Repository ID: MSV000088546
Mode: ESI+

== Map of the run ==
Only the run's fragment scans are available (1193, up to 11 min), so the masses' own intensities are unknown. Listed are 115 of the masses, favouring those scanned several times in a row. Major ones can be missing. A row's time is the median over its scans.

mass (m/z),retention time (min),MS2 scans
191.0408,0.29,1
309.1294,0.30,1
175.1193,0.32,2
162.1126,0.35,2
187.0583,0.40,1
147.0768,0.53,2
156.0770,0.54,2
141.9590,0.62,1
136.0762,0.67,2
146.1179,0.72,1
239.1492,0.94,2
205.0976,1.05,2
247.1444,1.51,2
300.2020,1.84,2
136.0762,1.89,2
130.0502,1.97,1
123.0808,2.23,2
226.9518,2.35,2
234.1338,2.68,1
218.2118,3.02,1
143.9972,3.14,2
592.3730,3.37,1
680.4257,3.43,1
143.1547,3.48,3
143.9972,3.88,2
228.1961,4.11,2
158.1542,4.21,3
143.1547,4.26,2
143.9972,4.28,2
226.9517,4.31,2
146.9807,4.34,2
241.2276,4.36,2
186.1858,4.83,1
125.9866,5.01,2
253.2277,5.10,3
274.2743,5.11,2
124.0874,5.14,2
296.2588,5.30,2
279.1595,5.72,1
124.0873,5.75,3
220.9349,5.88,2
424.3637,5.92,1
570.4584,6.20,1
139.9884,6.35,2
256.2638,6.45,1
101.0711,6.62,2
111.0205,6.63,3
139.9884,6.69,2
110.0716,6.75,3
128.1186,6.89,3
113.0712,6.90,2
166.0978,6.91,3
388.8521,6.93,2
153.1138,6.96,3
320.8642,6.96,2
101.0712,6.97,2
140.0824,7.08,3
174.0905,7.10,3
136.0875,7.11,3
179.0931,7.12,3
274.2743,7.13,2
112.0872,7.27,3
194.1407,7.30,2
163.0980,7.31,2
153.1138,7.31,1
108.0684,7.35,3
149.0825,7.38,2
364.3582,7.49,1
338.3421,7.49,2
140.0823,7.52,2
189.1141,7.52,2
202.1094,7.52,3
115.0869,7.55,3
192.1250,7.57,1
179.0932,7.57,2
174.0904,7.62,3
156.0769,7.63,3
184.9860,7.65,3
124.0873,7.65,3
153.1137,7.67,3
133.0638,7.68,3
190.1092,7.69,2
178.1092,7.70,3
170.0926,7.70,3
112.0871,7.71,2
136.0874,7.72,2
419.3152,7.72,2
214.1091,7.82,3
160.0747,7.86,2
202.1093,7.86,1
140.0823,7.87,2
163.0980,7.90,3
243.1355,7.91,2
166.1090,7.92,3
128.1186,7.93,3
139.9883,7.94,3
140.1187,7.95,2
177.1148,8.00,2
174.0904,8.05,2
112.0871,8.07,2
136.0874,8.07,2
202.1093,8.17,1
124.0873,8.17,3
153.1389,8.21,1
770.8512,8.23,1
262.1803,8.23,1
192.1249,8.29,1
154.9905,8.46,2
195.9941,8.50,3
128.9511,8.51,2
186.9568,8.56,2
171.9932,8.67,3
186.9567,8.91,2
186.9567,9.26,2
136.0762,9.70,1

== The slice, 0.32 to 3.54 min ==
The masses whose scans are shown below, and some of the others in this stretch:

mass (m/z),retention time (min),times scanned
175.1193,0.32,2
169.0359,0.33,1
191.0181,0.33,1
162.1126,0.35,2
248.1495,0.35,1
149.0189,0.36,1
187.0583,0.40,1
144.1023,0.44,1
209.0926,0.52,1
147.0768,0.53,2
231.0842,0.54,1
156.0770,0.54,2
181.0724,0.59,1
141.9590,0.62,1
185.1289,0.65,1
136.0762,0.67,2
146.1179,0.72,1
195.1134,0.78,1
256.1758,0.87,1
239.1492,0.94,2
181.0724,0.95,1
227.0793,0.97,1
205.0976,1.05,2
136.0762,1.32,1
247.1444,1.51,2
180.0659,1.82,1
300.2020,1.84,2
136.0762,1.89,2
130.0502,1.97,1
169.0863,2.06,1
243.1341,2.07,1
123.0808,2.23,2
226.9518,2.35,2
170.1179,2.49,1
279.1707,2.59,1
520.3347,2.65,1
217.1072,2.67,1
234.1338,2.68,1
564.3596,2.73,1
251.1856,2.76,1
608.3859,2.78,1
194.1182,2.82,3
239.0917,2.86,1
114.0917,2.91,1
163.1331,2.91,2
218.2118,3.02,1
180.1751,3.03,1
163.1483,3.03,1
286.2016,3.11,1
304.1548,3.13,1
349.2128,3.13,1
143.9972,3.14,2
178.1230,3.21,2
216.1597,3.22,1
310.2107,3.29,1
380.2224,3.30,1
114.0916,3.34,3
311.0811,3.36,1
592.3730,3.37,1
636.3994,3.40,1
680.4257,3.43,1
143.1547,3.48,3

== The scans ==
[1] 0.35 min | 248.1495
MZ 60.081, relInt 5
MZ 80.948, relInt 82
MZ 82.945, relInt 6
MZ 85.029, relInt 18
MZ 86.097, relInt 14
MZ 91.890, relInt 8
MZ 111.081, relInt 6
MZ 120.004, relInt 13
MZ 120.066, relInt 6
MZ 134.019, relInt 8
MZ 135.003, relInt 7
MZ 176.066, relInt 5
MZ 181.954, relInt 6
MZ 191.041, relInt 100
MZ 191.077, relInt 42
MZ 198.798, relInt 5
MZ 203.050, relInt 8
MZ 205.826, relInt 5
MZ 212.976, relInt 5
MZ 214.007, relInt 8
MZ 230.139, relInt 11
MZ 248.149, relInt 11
Ion formula probably C11H22NO5+. Another ion of the same compound would help confirm this. Some main peaks are unassigned, so the spectrum may be mixed.

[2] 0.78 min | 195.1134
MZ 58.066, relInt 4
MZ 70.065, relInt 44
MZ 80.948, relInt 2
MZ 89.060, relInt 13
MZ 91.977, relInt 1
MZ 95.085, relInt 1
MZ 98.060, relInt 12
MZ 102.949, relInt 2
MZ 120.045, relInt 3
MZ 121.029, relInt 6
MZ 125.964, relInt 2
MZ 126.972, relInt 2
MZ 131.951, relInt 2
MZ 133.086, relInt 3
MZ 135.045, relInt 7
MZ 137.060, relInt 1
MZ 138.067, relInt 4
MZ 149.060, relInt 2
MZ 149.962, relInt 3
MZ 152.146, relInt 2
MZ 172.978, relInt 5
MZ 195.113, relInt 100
C10H15N2O2+; most likely C10H14N2O2 as [M+H]+. No structure assigned. Confidence 0.90. Likely class: Carboxylic acids and derivatives.
Chance of each structure for C10H14N2O2 [M+H]+: O=C1C2CCCN2C(=O)C2CCCN12: 0.50; C=CCC1NC(=O)C2CCCN2C1=O: 0.04; O=C1NC2(CCC2)C(=O)N2CCCC12: 0.03; not listed: 0.43
Peak formulas, by exact mass: 195.113 C10H15N2O2+ precursor; 149.060 C9H9O2+ (loss of CH6N2); 135.045 C8H7O2+ (loss of C2H8N2); 121.029 C7H5O2+ (loss of C3H10N2); 120.045 C7H6NO+ (loss of C3H9NO); 98.060 C5H8NO+ (loss of C5H7NO); 70.065 C4H8N+ (loss of C6H7NO2); 58.066 C3H8N+ (loss of C7H7NO2)

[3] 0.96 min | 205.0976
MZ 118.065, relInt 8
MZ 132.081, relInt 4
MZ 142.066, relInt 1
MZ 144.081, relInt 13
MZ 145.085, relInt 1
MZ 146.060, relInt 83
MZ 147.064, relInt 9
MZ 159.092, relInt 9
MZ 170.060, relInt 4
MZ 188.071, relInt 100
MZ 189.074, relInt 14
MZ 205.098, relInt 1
C11H12N2O2, seen as [M+H]+. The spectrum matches Tryptophan, NC(Cc1c[nH]c2ccccc12)C(=O)O (MSI level 2). The spectrum does not separate it from O=C(O)CNCc1c[nH]c2ccccc12. Class: Indoles and derivatives.
Peak formulas, by exact mass: 205.098 C11H13N2O2+ precursor; 188.071 C11H10NO2+ (loss of NH3); 170.060 C11H8NO+ (loss of H2O + NH3); 159.092 C10H11N2+ (loss of CH2O2); 146.060 C9H8NO+ (loss of C2H5NO); 144.081 C10H10N+ (loss of CH3NO2); 142.066 C10H8N+ (loss of CH5NO2); 132.081 C9H10N+ (loss of C2H3NO2); 118.065 C8H8N+ (loss of C3H5NO2)

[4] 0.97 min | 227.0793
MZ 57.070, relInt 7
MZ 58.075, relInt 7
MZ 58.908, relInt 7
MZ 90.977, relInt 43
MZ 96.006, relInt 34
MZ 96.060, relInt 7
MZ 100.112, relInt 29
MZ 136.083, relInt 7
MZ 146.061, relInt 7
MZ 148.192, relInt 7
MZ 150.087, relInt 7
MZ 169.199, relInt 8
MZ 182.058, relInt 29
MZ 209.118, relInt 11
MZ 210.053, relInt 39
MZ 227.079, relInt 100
Comes out with scan 3, and together they fit one molecule, C11H12N2O2, as [M+H]+ there and [M+Na]+ here. So this ion is probably C11H12N2NaO2+.

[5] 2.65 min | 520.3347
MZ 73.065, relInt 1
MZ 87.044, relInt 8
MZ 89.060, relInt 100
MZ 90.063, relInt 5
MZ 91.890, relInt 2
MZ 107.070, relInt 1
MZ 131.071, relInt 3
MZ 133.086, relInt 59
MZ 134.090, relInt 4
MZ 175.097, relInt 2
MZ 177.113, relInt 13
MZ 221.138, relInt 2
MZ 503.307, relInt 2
[M+NH4]+ of undecaethylene glycol (C22H46O12); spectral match. OCCOCCOCCOCCOCCOCCOCCOCCOCCOCCOCCO A positional isomer or stereoisomer could give the same spectrum. Compound class: Organic oxygen compounds / Organooxygen compounds.
Peak formulas, by exact mass: 503.307 C22H47O12+ (loss of NH3); 221.138 C10H21O5+ (piece *CCOCCOCCOCCOCCO); 177.113 C8H17O4+ (piece *CCOCCOCCOCCO); 175.097 C8H15O4+; 133.086 C6H13O3+ (piece *CCOCCOCCO); 131.071 C6H11O3+; 89.060 C4H9O2+ (piece *CCOCCO); 87.044 C4H7O2+; 73.065 C4H9O+

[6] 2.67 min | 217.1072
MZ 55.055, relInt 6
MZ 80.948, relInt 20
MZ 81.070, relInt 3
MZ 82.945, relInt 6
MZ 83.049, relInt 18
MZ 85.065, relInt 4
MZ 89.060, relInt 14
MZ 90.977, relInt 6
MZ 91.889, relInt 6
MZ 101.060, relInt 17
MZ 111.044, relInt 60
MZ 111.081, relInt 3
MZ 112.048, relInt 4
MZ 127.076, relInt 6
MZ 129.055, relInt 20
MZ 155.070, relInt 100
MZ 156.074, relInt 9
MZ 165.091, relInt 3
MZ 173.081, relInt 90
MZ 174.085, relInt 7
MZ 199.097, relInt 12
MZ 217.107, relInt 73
The ion is C10H17O5+. Confidence 0.99.
Peak formulas, by exact mass: 217.107 C10H17O5+ precursor; 199.097 C10H15O4+ (loss of H2O); 173.081 C8H13O4+ (loss of C2H4O); 155.070 C8H11O3+ (loss of C2H6O2); 129.055 C6H9O3+ (loss of C4H8O2); 127.076 C7H11O2+ (loss of C3H6O3); 111.044 C6H7O2+ (loss of C4H10O3); 101.060 C5H9O2+ (loss of C5H8O3); 89.060 C4H9O2+ (loss of C6H8O3); 83.049 C5H7O+ (loss of C5H10O4); 55.055 C4H7+ (loss of C6H10O5)

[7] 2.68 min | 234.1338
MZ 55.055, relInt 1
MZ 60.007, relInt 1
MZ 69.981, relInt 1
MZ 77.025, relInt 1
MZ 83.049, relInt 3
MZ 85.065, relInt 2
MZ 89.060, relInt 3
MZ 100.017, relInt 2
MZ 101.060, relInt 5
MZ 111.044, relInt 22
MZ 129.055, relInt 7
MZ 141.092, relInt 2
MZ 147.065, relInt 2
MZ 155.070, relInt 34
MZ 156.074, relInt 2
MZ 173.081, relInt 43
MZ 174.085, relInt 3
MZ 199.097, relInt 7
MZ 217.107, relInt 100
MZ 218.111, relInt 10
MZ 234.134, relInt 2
The ion is C10H20NO5+. Confidence 1.00.
Peak formulas, by exact mass: 234.134 C10H20NO5+ precursor; 217.107 C10H17O5+ (loss of NH3); 199.097 C10H15O4+ (loss of H2O + NH3); 173.081 C8H13O4+ (loss of C2H7NO); 155.070 C8H11O3+; 129.055 C6H9O3+ (loss of C4H11NO2); 111.044 C6H7O2+; 101.060 C5H9O2+ (loss of C5H11NO3)

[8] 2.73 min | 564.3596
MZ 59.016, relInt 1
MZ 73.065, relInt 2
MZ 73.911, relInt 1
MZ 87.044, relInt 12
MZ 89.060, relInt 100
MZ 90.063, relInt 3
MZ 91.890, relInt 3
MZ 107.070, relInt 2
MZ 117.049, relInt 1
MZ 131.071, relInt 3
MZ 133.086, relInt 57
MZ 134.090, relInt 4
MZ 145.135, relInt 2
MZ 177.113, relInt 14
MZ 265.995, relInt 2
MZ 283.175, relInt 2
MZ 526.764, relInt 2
[M+NH4]+ of C24H50O13. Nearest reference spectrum dodecaethylene glycol, OCCOCCOCCOCCOCCOCCOCCOCCOCCOCCOCCOCCO; the fit is partial, so an isomer is as likely. (Organic oxygen compounds > Organooxygen compounds).
Peak formulas, by exact mass: 177.113 C8H17O4+; 133.086 C6H13O3+; 131.071 C6H11O3+; 89.060 C4H9O2+; 87.044 C4H7O2+; 73.065 C4H9O+

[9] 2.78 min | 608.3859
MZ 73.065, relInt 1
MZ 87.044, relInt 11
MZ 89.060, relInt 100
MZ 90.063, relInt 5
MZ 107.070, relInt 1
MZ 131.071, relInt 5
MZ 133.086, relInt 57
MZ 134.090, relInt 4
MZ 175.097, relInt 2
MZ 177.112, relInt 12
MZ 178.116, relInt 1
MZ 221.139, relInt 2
Level 3: C26H54O14 | [M+NH4]+ | HO-PEG13-OH or isomer | OCCOCCOCCOCCOCCOCCOCCOCCOCCOCCOCCOCCOCCO.
Peak formulas, by exact mass: 221.139 C10H21O5+; 177.112 C8H17O4+; 133.086 C6H13O3+; 89.060 C4H9O2+; 87.044 C4H7O2+; 73.065 C4H9O+

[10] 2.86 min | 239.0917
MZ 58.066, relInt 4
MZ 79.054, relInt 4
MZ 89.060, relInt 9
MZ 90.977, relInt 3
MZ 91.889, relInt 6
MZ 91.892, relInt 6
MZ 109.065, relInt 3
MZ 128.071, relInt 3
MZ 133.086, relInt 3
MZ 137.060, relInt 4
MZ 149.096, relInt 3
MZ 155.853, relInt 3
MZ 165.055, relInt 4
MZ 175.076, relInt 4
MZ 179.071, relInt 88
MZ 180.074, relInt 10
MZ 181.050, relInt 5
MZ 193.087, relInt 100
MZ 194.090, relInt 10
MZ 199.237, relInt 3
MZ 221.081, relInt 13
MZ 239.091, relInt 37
C12H15O5+; most likely C12H14O5 as [M+H]+. No structure assigned. Confidence 0.96.
Chance of each structure for C12H14O5 [M+H]+: 3-carboxy-4-methyl-5-propylene-2-furanpropanoic acid, CC=Cc1oc(CCC(=O)O)c(C(=O)O)c1C: 0.25; 3,4-dimethyl-5-carboxyethyl-2-furanacrylic acid, Cc1c(C=CC(=O)O)oc(CCC(=O)O)c1C: 0.14; CC1=CC(=O)C(CC(=O)O)(CC(=O)O)C(C)=C1: 0.04; CC1=CC=C(C)C(CC(=O)O)(CC(=O)O)C1=O: 0.03; not listed: 0.54
Peak formulas, by exact mass: 239.091 C12H15O5+ precursor; 221.081 C12H13O4+ (loss of H2O); 193.087 C11H13O3+ (loss of CH2O2); 181.050 C9H9O4+ (loss of C3H6O); 179.071 C10H11O3+ (loss of C2H4O2); 175.076 C11H11O2+ (loss of CH2O2 + H2O); 89.060 C4H9O2+ (loss of C8H6O3)

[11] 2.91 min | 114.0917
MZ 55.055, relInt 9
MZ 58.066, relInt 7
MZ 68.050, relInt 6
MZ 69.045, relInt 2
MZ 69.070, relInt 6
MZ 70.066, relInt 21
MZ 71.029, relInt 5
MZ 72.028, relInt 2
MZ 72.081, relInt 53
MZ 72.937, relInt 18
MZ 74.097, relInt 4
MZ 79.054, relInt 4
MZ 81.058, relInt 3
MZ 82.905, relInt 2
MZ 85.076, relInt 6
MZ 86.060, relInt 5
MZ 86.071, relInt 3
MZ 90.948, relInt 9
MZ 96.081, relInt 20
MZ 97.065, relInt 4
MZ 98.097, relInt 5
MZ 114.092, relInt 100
C6H12NO+; most likely C6H11NO as [M+H]+. No structure assigned. Confidence 0.86.
Chance of each structure for C6H11NO [M+H]+: 3-iminohexan-2-one, CCCC(=N)C(C)=O: 0.08; 2-Acetylpyrrolidine, CC(=O)C1CCCN1: 0.05; 5-iminohexan-2-one, CC(=N)CCC(C)=O: 0.03; not listed: 0.84
Peak formulas, by exact mass: 114.092 C6H12NO+ precursor; 97.065 C6H9O+ (loss of NH3); 96.081 C6H10N+ (loss of H2O); 86.060 C4H8NO+ (loss of C2H4); 79.054 C6H7+ (loss of H2O + NH3); 72.081 C4H10N+ (loss of C2H2O); 70.066 C4H8N+ (loss of C2H4O); 69.070 C5H9+ (loss of CH3NO); 68.050 C4H6N+ (loss of C2H6O); 58.066 C3H8N+ (loss of C3H4O); 55.055 C4H7+ (loss of C2H5NO)

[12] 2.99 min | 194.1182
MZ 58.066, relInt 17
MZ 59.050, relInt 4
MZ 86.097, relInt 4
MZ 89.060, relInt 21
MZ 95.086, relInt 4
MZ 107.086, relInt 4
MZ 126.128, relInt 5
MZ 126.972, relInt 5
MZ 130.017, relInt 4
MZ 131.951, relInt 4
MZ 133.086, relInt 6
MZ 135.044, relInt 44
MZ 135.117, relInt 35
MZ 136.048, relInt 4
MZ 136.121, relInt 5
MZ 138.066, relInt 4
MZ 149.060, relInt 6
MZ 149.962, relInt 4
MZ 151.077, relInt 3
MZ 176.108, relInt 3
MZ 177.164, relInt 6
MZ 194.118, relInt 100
The ion is C11H16NO2+. Confidence 0.99.
Chance of each structure: (3-carboxyphenyl)methyl-trimethylazanium, C[N+](C)(C)Cc1cccc(C(=O)O)c1 as [M]+: 0.22; (4-carboxyphenyl)methyl-trimethylazanium, C[N+](C)(C)Cc1ccc(C(=O)O)cc1 as [M]+: 0.17; 1,3-Benzodioxolylbutanamine, CCC(N)Cc1ccc2c(c1)OCO2 as [M+H]+: 0.11; C[N+](C)(C)CC(=O)c1ccc(O)cc1 as [M]+ (in silico): 0.03; not listed: 0.47
Peak formulas, by exact mass: 194.118 C11H16NO2+ precursor; 176.108 C11H14NO+ (loss of H2O); 149.060 C9H9O2+ (loss of C2H7N); 135.117 C10H15+ (loss of CHNO2); 135.044 C8H7O2+ (loss of C3H9N); 107.086 C8H11+ (loss of C3H5NO2); 95.086 C7H11+ (loss of C4H5NO2); 86.097 C5H12N+ (loss of C6H4O2); 59.050 C3H7O+ (loss of C8H9NO); 58.066 C3H8N+ (loss of C8H8O2)

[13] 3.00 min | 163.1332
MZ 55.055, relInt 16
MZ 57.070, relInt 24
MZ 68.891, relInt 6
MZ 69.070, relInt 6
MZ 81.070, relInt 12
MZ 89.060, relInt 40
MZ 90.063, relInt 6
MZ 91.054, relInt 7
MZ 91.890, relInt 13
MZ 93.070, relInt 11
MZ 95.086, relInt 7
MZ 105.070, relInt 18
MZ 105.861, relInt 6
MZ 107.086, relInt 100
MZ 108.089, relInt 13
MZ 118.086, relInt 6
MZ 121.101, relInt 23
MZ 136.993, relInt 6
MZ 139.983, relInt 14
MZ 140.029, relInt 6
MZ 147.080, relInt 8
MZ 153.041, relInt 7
C8H19O3+; most likely C8H18O3 as [M+H]+. No structure assigned.

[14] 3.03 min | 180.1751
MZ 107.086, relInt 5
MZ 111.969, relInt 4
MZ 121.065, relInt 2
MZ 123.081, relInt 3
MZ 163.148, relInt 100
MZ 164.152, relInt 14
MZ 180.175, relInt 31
The ion is C12H22N+. Confidence 1.00. Likely class: Organonitrogen compounds.
Peak formulas, by exact mass: 180.175 C12H22N+ precursor; 163.148 C12H19+ (loss of NH3); 107.086 C8H11+ (loss of C4H11N)

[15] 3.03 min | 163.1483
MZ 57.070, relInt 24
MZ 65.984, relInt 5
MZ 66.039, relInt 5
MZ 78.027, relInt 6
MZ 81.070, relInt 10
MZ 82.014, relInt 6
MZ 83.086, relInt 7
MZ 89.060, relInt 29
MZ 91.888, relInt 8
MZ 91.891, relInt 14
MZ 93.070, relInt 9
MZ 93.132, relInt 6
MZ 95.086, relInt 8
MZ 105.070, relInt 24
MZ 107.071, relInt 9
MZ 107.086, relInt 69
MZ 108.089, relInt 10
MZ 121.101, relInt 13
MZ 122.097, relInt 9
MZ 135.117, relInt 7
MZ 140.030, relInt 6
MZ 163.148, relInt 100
The ion is C12H19+. Confidence 0.99.
Peak formulas, by exact mass: 163.148 C12H19+ precursor; 135.117 C10H15+ (loss of C2H4); 121.101 C9H13+ (loss of C3H6); 107.086 C8H11+ (loss of C4H8); 105.070 C8H9+ (loss of C4H10); 95.086 C7H11+ (loss of C5H8); 93.070 C7H9+ (loss of C5H10); 83.086 C6H11+ (loss of C6H8); 81.070 C6H9+ (loss of C6H10); 57.070 C4H9+ (loss of C8H10)

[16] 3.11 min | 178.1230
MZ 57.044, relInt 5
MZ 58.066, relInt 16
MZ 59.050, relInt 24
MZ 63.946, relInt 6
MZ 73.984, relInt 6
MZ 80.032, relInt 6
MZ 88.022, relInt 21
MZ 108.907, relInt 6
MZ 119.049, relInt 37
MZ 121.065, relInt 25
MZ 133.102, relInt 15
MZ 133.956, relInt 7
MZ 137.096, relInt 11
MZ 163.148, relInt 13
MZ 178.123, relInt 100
The ion is C11H16NO+. Confidence 0.95.
Peak formulas, by exact mass: 178.123 C11H16NO+ precursor; 137.096 C9H13O+ (loss of C2H3N); 133.102 C10H13+ (loss of CH3NO); 121.065 C8H9O+ (loss of C3H7N); 119.049 C8H7O+ (loss of C3H9N); 59.050 C3H7O+ (loss of C8H9N); 58.066 C3H8N+ (loss of C8H8O)

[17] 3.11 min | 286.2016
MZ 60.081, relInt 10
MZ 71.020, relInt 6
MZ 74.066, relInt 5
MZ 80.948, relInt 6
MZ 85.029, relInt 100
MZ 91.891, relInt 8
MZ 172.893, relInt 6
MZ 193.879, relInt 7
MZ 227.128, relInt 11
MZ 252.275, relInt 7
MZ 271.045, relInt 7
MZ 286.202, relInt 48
[M+H]+ of CAR 8:1, C15H27NO4 (rule-based lipid annotation). The chain is known only by its carbons and double bonds.
Peak formulas, by exact mass: 286.202 C15H28NO4+ precursor; 227.128 C12H19O4+ (loss of C3H9N); 85.029 C4H5O2+; 60.081 C3H10N+

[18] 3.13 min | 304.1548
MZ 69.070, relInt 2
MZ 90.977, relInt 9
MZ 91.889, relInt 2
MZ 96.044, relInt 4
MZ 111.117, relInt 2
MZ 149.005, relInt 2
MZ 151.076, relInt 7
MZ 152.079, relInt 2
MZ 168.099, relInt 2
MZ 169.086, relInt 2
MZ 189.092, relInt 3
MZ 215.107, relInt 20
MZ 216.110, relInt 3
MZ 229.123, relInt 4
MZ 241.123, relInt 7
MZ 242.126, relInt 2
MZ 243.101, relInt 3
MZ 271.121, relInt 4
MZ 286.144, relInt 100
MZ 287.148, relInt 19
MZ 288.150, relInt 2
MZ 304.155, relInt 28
The ion is C17H22NO4+. Confidence 1.00.
Peak formulas, by exact mass: 304.155 C17H22NO4+ precursor; 286.144 C17H20NO3+ (loss of H2O); 241.123 C16H17O2+ (loss of CH5NO2); 215.107 C14H15O2+ (loss of C3H7NO2); 151.076 C9H11O2+ (loss of C8H11NO2)

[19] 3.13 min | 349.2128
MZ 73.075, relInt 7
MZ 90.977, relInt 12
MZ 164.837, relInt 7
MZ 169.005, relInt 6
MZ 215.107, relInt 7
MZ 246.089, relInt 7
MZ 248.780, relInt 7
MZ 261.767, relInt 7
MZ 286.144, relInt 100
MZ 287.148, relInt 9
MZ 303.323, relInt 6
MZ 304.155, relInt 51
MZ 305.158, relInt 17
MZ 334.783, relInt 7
The ion is C19H29N2O4+. Confidence 0.99.
Peak formulas, by exact mass: 304.155 C17H22NO4+ (loss of C2H7N); 286.144 C17H20NO3+; 215.107 C14H15O2+ (loss of C5H14N2O2)

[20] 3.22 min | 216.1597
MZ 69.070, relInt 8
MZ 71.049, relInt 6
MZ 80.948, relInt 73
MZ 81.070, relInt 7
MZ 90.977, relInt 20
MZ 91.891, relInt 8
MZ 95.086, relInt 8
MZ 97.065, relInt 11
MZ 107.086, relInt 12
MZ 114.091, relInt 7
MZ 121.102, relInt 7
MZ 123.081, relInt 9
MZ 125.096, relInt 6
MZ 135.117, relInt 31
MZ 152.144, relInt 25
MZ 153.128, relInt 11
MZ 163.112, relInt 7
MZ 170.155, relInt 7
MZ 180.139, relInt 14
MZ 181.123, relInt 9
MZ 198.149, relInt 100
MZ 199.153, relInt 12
The ion is C11H22NO3+. Confidence 1.00.
Peak formulas, by exact mass: 198.149 C11H20NO2+ (loss of H2O); 181.123 C11H17O2+ (loss of H2O + NH3); 180.139 C11H18NO+ (loss of 2 H2O); 170.155 C10H20NO+ (loss of CH2O2); 163.112 C11H15O+ (loss of 2 H2O + NH3); 153.128 C10H17O+ (loss of CH5NO2); 152.144 C10H18N+ (loss of CH2O2 + H2O); 135.117 C10H15+; 125.096 C8H13O+ (loss of C3H9NO2); 123.081 C8H11O+; 121.102 C9H13+; 114.091 C6H12NO+ (loss of C5H10O2); 107.086 C8H11+; 97.065 C6H9O+ (loss of C5H13NO2); 95.086 C7H11+ (loss of C4H11NO3); 81.070 C6H9+ (loss of C5H13NO3); 71.049 C4H7O+ (loss of C7H15NO2); 69.070 C5H9+ (loss of C6H13NO3)

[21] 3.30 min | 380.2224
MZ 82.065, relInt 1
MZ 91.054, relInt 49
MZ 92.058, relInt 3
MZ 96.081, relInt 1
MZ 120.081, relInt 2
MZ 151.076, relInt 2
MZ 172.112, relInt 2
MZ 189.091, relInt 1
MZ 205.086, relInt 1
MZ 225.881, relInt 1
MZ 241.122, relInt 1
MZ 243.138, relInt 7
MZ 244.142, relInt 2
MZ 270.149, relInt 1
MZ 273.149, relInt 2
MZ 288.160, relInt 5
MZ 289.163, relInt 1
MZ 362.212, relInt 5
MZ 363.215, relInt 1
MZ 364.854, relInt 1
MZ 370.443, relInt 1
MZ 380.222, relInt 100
Level 2: donepezil | C24H29NO3 | [M+H]+ | COc1cc2c(cc1OC)C(=O)C(CC1CCN(Cc3ccccc3)CC1)C2. Class: Organoheterocyclic compounds / Piperidines.
Peak formulas, by exact mass: 380.222 C24H30NO3+ precursor; 362.212 C24H28NO2+ (loss of H2O); 288.160 C17H22NO3+ (piece *N1CCC(CC2Cc3cc(OC)c(OC)cc3C2=O)CC1); 273.149 C17H21O3+ (loss of C7H9N); 270.149 C17H20NO2+ (loss of C7H10O); 243.138 C16H19O2+ (loss of C8H11NO); 241.122 C16H17O2+ (loss of C8H13NO); 205.086 C12H13O3+ (piece *CC1Cc2cc(OC)c(OC)cc2C1=O); 189.091 C12H13O2+ (loss of C12H17NO); 172.112 C12H14N+; 151.076 C9H11O2+; 120.081 C8H10N+; 96.081 C6H10N+; 91.054 C7H7+ benzyl/tropylium; 82.065 C5H8N+

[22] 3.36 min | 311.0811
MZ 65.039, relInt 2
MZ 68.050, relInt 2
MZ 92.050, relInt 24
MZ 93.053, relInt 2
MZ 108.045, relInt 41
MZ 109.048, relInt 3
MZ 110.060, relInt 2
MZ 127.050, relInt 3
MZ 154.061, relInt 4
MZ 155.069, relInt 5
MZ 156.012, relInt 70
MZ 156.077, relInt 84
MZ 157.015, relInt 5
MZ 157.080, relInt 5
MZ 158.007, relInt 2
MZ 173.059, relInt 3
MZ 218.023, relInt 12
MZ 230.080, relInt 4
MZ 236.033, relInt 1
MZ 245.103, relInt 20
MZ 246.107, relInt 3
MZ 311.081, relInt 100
Neutral formula C12H14N4O4S ([M+H]+); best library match Sulfadimethoxine, SMILES COc1cc(NS(=O)(=O)c2ccc(N)cc2)nc(OC)n1. Ambiguous: Sulfadoxine (COc1ncnc(NS(=O)(=O)c2ccc(N)cc2)c1OC) fits too. Belongs to Benzenoids > Benzene and substituted derivatives.
Peak formulas, by exact mass: 311.081 C12H15N4O4S+ precursor; 245.103 C12H13N4O2+ (loss of H2O2S); 218.023 C6H8N3O4S+ (loss of C6H7N); 156.077 C6H10N3O2+ (loss of C6H5NO2S); 156.012 C6H6NO2S+ (loss of C6H9N3O2); 154.061 C6H8N3O2+ (loss of C6H7NO2S); 127.050 C5H7N2O2+ (loss of C7H8N2O2S); 110.060 C6H8NO+; 108.045 C6H6NO+; 92.050 C6H6N+; 65.039 C5H5+

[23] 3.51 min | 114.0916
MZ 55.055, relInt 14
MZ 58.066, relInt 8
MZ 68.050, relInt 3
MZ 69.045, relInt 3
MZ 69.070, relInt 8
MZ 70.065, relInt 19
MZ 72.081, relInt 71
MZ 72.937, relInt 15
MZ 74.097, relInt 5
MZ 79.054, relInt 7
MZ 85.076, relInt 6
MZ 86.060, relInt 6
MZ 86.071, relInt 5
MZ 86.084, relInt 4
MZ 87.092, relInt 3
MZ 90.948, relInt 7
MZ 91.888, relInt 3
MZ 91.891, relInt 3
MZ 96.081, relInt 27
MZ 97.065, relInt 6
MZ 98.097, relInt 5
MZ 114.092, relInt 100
The ion is C6H12NO+. Confidence 1.00.
Peak formulas, by exact mass: 114.092 C6H12NO+ precursor; 97.065 C6H9O+ (loss of NH3); 96.081 C6H10N+ (loss of H2O); 86.060 C4H8NO+ (loss of C2H4); 79.054 C6H7+ (loss of H2O + NH3); 72.081 C4H10N+ (loss of C2H2O); 70.065 C4H8N+ (loss of C2H4O); 69.070 C5H9+ (loss of CH3NO); 68.050 C4H6N+ (loss of C2H6O); 58.066 C3H8N+ (loss of C3H4O); 55.055 C4H7+ (loss of C2H5NO)

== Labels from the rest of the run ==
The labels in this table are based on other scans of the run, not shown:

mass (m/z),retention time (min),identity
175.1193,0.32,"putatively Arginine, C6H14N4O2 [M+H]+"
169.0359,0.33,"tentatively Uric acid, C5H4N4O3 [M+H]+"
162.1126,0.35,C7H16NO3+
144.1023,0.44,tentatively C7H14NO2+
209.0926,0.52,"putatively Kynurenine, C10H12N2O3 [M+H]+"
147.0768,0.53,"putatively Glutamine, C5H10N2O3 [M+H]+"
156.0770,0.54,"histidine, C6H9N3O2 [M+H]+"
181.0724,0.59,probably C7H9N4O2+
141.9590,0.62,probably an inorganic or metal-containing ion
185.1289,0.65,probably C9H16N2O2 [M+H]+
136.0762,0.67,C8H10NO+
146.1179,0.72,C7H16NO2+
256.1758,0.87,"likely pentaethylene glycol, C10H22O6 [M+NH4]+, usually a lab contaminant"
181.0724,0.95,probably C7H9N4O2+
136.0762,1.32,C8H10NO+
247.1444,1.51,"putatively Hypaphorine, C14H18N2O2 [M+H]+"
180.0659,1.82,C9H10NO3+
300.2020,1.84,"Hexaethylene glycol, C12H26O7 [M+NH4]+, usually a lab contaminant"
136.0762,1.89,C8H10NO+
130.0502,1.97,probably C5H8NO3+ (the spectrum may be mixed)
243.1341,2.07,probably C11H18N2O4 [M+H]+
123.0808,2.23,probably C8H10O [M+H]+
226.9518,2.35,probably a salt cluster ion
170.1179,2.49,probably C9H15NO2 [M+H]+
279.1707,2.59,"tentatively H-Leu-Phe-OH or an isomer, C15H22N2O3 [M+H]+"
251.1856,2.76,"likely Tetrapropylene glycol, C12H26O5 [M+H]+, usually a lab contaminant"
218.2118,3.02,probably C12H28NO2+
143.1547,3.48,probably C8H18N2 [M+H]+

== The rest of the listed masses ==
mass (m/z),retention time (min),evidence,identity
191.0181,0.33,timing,probably [M+Na]+ of the molecule that gives 169.0359 (tentatively Uric acid)
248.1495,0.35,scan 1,tentatively C11H22NO5+ (the spectrum may be mixed)
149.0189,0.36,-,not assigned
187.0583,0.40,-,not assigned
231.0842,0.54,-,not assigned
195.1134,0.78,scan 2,probably C10H14N2O2 [M+H]+
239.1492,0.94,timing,"probably [M+H]+ of the molecule that gives 256.1758 (likely pentaethylene glycol), usually a lab contaminant"
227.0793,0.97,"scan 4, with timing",probably [M+Na]+ of the molecule that gives 205.0976 (putatively Tryptophan or an isomer)
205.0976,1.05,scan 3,"putatively Tryptophan or an isomer, C11H12N2O2 [M+H]+"
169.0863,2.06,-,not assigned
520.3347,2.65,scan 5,"putatively undecaethylene glycol, C22H46O12 [M+NH4]+, usually a lab contaminant"
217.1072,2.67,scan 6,C10H17O5+
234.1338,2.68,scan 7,C10H20NO5+
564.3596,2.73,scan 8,"tentatively dodecaethylene glycol or an isomer, C24H50O13 [M+NH4]+, usually a lab contaminant"
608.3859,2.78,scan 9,"tentatively HO-PEG13-OH or an isomer, C26H54O14 [M+NH4]+, usually a lab contaminant"
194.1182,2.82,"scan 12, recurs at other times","C11H16NO2+ (perhaps background, or a peak's tail)"
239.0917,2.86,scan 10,probably C12H14O5 [M+H]+
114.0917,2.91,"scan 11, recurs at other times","probably C6H11NO [M+H]+ (perhaps background, or a peak's tail)"
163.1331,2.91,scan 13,probably C8H18O3 [M+H]+
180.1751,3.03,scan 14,C12H22N+
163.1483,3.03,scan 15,C12H19+
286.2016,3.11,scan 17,"CAR 8:1, C15H27NO4 [M+H]+"
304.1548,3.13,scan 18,C17H22NO4+
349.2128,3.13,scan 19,C19H29N2O4+
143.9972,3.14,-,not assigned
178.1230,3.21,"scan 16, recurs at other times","C11H16NO+ (perhaps background, or a peak's tail)"
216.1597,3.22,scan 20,C11H22NO3+
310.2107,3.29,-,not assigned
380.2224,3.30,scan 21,"putatively donepezil, C24H29NO3 [M+H]+"
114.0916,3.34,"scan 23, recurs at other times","C6H12NO+ (perhaps background, or a peak's tail)"
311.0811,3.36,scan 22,"putatively Sulfadimethoxine or an isomer, C12H14N4O4S [M+H]+, often an added standard"
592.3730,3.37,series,"likely an ethoxylated polymer, one of a series 44.026 Da apart in neutral mass"
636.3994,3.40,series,"likely an ethoxylated polymer, one of a series 44.026 Da apart in neutral mass"
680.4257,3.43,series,"likely an ethoxylated polymer, one of a series 44.026 Da apart in neutral mass"

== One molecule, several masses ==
- At 0.33 min, 2 masses probably come from one molecule, tentatively Uric acid (C5H4N4O3): 169.0359 [M+H]+ and 191.0181 [M+Na]+.
- At 0.87 min, 2 masses probably come from one molecule, likely pentaethylene glycol (C10H22O6), usually a lab contaminant: 256.1758 [M+NH4]+ and 239.1492 [M+H]+.
- At 1.05 min, 2 masses probably come from one molecule, putatively Tryptophan or an isomer (C11H12N2O2): 205.0976 [M+H]+ and 227.0793 [M+Na]+.